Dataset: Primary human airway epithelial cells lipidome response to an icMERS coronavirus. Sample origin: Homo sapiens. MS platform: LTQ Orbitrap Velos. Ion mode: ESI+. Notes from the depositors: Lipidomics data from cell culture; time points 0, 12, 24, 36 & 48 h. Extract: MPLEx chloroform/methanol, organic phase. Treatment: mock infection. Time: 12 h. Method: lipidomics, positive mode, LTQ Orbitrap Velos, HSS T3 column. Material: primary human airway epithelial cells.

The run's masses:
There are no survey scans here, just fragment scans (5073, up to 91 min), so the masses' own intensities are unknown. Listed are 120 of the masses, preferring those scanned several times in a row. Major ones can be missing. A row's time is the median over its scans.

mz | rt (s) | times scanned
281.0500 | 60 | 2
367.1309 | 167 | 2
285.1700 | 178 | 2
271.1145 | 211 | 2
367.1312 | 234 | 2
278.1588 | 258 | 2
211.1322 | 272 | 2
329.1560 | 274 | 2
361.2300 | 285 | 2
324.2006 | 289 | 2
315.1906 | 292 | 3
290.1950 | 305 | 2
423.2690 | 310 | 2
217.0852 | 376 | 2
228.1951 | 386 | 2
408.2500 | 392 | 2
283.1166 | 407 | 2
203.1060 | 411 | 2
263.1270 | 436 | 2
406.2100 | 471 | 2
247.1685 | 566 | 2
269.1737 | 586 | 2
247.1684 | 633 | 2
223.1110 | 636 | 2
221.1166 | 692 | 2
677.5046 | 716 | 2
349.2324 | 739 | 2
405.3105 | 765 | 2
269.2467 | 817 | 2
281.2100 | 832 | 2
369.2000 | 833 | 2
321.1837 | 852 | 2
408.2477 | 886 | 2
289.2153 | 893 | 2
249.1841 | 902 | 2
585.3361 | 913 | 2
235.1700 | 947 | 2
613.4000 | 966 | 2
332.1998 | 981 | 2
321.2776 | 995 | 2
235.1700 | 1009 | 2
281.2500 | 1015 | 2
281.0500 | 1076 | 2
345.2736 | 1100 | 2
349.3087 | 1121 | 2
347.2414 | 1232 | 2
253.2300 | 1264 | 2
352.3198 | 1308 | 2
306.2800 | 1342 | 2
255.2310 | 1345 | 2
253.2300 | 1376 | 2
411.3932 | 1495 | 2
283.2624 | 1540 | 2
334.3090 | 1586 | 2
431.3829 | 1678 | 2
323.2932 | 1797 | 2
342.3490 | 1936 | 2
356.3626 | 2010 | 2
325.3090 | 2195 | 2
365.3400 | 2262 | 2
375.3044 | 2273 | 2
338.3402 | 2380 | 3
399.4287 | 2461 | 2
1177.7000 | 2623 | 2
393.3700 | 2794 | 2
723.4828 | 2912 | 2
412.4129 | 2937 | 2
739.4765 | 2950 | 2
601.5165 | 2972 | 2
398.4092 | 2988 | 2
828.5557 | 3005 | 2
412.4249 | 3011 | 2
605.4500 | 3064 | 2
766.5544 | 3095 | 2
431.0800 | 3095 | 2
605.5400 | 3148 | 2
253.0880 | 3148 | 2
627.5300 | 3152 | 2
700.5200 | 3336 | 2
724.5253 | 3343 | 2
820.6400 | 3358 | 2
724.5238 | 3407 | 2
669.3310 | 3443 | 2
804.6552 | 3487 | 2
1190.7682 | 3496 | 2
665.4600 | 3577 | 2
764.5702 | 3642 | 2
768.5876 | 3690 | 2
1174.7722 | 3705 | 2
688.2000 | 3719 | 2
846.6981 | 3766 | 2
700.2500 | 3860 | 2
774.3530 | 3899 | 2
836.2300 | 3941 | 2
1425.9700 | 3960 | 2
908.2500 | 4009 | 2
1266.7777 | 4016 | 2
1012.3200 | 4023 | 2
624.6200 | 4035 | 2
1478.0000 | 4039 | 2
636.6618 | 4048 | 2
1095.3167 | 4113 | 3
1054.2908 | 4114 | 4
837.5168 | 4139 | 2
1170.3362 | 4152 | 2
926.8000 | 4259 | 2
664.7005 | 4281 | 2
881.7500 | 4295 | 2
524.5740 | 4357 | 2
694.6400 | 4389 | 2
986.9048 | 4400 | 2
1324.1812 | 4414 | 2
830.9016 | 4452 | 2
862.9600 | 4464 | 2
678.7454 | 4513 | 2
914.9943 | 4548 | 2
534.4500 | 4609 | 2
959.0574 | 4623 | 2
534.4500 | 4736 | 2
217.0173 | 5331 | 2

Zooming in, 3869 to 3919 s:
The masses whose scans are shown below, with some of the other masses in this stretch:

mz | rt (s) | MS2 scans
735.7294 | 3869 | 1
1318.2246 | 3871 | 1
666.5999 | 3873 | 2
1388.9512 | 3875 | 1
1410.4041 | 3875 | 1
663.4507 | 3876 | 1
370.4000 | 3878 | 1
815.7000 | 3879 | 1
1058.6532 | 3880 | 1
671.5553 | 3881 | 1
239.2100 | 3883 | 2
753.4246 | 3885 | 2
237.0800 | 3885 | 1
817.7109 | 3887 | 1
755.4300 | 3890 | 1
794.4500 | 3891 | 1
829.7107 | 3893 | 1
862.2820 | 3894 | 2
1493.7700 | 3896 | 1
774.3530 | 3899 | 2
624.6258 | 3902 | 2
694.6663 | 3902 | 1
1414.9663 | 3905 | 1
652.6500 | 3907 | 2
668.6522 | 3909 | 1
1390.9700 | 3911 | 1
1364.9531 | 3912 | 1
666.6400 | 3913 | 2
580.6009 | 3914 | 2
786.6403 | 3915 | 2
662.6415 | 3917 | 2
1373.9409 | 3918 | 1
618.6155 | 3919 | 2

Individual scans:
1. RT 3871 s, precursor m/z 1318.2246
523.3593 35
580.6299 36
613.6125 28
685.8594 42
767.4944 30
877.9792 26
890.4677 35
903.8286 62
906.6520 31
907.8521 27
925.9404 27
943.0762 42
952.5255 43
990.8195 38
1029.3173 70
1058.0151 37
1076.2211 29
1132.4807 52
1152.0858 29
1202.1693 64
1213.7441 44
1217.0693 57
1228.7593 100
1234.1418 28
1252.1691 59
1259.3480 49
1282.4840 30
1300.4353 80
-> Tentative composition C84H162N2NaO6+. This ion alone may not settle the call.

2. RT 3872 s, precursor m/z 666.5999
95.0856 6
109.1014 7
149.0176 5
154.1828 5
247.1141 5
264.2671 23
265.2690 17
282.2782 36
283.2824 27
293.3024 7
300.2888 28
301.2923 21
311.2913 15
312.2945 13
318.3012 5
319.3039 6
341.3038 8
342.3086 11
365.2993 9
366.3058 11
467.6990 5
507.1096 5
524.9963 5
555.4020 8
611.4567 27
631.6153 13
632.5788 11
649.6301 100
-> The ion is C41H80NO5+. Much of the strong signal is not assigned to this ion.

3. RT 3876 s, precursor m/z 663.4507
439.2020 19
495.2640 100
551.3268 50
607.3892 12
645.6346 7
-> Neutral formula C42H63O4P ([M+H]+); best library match Tris(2,4-di-tert-butylphenyl)phosphate, SMILES CC(C)(C)c1ccc(OP(=O)(Oc2ccc(C(C)(C)C)cc2C(C)(C)C)Oc2ccc(C(C)(C)C)cc2C(C)(C)C)c(C(C)(C)C)c1. Belongs to Organic phosphoric acids and derivatives.
Fragment ions: m/z 439.2020 C26H32O4P+ | m/z 495.2640 C30H40O4P+ | m/z 551.3268 C34H48O4P+ | m/z 607.3892 C38H56O4P+

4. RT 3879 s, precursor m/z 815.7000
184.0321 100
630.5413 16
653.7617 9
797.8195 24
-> Tentative composition C47H96N2O6P+. This scan alone may not settle the call.

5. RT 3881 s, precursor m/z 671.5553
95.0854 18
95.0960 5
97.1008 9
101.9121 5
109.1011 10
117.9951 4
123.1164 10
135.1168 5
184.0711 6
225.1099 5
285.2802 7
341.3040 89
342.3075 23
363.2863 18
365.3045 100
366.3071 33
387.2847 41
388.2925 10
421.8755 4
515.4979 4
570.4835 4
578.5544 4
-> Tentative composition C41H76NaO5+.
Fragment ions: m/z 95.0854 C7H11+ | m/z 97.1008 C7H13+ | m/z 109.1011 C8H13+ | m/z 123.1164 C9H15+ | m/z 135.1168 C10H15+ | m/z 225.1099 C10H18NaO4+ | m/z 341.3040 C21H41O3+ | m/z 363.2863 C21H40NaO3+ | m/z 365.3045 C23H41O3+ | m/z 387.2847 C23H40NaO3+

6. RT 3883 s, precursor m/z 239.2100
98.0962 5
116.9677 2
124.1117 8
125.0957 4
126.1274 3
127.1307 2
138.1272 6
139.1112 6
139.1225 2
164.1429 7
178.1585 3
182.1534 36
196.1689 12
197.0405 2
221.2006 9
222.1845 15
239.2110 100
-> C14H27N2O+; most likely C14H26N2O as [M+H]+. No structure assigned.
Fragment ions: m/z 98.0962 C6H12N+ | m/z 124.1117 C8H14N+ | m/z 125.0957 C8H13O+ | m/z 126.1274 C8H16N+ | m/z 138.1272 C9H16N+ | m/z 139.1112 C9H15O+ | m/z 139.1225 C8H15N2+ | m/z 164.1429 C11H18N+ | m/z 178.1585 C12H20N+ | m/z 182.1534 C11H20NO+ | m/z 196.1689 C12H22NO+ | m/z 221.2006 C14H25N2+ | m/z 222.1845 C14H24NO+ | m/z 239.2110 C14H27N2O+ (precursor)

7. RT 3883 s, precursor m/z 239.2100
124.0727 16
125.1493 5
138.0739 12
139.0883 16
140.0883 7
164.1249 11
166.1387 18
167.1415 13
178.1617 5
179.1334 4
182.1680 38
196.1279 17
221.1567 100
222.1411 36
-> The ion is C14H27N2O+. This scan alone may not settle the call. Much of the strong signal is not assigned to this ion.

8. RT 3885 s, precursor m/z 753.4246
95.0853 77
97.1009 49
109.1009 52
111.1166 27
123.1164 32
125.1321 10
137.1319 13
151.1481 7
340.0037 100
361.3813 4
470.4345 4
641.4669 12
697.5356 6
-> Fragments with one fitting formula: 151.1481 C11H19+, 137.1319 C10H17+, 125.1321 C9H17+, 123.1164 C9H15+, 111.1166 C8H15+, 109.1009 C8H13+, 97.1009 C7H13+, 95.0853 C7H11+. No confident formula. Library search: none.

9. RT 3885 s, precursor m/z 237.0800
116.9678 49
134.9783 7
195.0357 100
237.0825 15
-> Reads as inorganic or metal-containing ion.

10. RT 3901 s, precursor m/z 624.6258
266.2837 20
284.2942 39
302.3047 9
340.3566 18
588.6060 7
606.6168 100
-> Lipid Cer 40:0;O2 (C40H81NO3, [M+H]+), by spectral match. (ceramide).
Fragment ions: m/z 266.2837 C18H36N+ | m/z 284.2942 C18H38NO+ | m/z 302.3047 C18H40NO2+ | m/z 340.3566 C22H46NO+ | m/z 588.6060 C40H78NO+ | m/z 606.6168 C40H80NO2+

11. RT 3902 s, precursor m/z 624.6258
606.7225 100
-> The ion is C40H82NO3+. This scan alone may not settle the call. Much of the strong signal is not assigned to this ion.

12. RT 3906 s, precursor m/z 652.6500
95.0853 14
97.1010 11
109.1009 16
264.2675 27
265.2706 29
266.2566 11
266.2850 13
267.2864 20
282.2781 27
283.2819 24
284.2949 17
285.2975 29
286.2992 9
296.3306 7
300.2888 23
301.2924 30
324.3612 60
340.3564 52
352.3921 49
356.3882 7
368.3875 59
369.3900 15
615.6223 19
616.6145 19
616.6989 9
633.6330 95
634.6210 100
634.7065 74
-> Fragments with one fitting formula: 109.1009 C8H13+, 97.1010 C7H13+, 95.0853 C7H11+. No confident formula. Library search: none.

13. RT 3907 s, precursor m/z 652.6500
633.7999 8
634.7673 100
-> Reads as inorganic or metal-containing ion.

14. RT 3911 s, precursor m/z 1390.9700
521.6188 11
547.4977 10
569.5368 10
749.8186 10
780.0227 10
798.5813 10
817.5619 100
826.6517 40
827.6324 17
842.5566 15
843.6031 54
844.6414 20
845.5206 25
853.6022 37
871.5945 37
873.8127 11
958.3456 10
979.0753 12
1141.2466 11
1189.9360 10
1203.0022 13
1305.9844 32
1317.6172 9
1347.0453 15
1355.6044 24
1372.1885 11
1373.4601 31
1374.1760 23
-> Tentative composition C75H142NO17P2+. This ion alone may not settle the call. Much of the strong signal is not assigned to this ion.

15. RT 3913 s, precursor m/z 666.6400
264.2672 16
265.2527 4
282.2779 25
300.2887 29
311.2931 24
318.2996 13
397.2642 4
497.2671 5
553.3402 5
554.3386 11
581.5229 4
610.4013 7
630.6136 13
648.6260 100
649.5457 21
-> C42H84NO4+; most likely C42H83NO4 as [M+H]+. No structure assigned. Class: Sphingolipids.
Fragment ions: m/z 264.2672 C18H34N+ | m/z 265.2527 C18H33O+ | m/z 282.2779 C18H36NO+ | m/z 300.2887 C18H38NO2+ | m/z 311.2931 C20H39O2+ | m/z 318.2996 C18H40NO3+ | m/z 630.6136 C42H80NO2+ | m/z 648.6260 C42H82NO3+

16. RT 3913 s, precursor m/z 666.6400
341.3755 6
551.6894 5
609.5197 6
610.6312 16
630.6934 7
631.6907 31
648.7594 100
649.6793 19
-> Reads as inorganic or metal-containing ion.

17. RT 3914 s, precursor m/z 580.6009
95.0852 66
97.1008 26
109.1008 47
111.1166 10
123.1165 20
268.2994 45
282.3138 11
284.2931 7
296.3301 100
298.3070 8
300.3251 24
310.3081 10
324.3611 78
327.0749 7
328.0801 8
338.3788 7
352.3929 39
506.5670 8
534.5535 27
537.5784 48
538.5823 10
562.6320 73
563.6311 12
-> C38H78NO2+; most likely C38H77NO2 as [M+H]+. No structure assigned.
Fragment ions: m/z 95.0852 C7H11+ | m/z 97.1008 C7H13+ | m/z 109.1008 C8H13+ | m/z 111.1166 C8H15+ | m/z 123.1165 C9H15+ | m/z 268.2994 C18H38N+ | m/z 282.3138 C19H40N+ | m/z 284.2931 C18H38NO+ | m/z 296.3301 C20H42N+ | m/z 300.3251 C19H42NO+ | m/z 310.3081 C20H40NO+ | m/z 324.3611 C22H46N+ | m/z 338.3788 C23H48N+ | m/z 352.3929 C24H50N+ | m/z 506.5670 C35H72N+

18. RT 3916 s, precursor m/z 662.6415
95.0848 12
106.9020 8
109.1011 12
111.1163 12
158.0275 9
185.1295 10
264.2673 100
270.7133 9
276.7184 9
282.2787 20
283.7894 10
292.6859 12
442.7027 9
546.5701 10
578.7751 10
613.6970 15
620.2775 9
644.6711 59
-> Level 3: Cer 18:1;O2/25:1 | C43H83NO3 | [M+H]+.
Fragment ions: m/z 95.0848 C7H11+ | m/z 109.1011 C8H13+ | m/z 111.1163 C8H15+ | m/z 264.2673 C18H34N+ | m/z 282.2787 C18H36NO+

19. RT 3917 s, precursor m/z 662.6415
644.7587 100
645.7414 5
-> The ion is C43H84NO3+. This scan alone may not settle the call. Much of the strong signal is not assigned to this ion.

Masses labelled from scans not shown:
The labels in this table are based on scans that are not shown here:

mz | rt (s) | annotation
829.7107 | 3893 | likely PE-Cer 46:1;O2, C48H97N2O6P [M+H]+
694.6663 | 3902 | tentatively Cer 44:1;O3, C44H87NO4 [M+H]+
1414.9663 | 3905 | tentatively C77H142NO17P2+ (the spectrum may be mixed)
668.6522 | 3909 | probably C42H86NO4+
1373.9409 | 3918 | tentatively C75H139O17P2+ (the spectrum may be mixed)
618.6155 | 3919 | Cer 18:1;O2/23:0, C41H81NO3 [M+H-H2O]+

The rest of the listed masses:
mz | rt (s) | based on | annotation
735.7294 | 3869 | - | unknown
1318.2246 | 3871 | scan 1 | tentatively C84H162N2NaO6+
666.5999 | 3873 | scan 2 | probably C41H80NO5+ (the spectrum may be mixed)
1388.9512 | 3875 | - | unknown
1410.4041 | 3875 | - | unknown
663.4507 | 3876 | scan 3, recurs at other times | putatively Tris(2,4-di-tert-butylphenyl)phosphate, C42H63O4P [M+H]+, usually a lab contaminant (perhaps background, or a peak's tail)
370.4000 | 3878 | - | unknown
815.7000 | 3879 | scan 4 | tentatively C47H96N2O6P+
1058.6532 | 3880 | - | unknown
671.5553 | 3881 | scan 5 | tentatively C41H76NaO5+
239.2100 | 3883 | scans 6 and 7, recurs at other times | probably C14H26N2O [M+H]+ (perhaps background, or a peak's tail)
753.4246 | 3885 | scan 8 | unknown
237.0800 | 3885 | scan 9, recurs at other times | probably an inorganic or metal-containing ion (perhaps background, or a peak's tail)
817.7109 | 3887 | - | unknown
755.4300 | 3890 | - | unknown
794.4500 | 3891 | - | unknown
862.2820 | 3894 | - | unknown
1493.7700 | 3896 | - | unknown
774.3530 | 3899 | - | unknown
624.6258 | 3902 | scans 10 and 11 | putatively Cer 40:0;O2, C40H81NO3 [M+H]+
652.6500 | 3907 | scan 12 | unknown
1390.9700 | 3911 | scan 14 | tentatively C75H142NO17P2+ (the spectrum may be mixed)
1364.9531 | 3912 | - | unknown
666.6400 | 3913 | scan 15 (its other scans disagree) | probably C42H83NO4 [M+H]+
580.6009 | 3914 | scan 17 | probably C38H77NO2 [M+H]+
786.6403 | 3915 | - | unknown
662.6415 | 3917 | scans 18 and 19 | Cer 18:1;O2/25:1, C43H83NO3 [M+H]+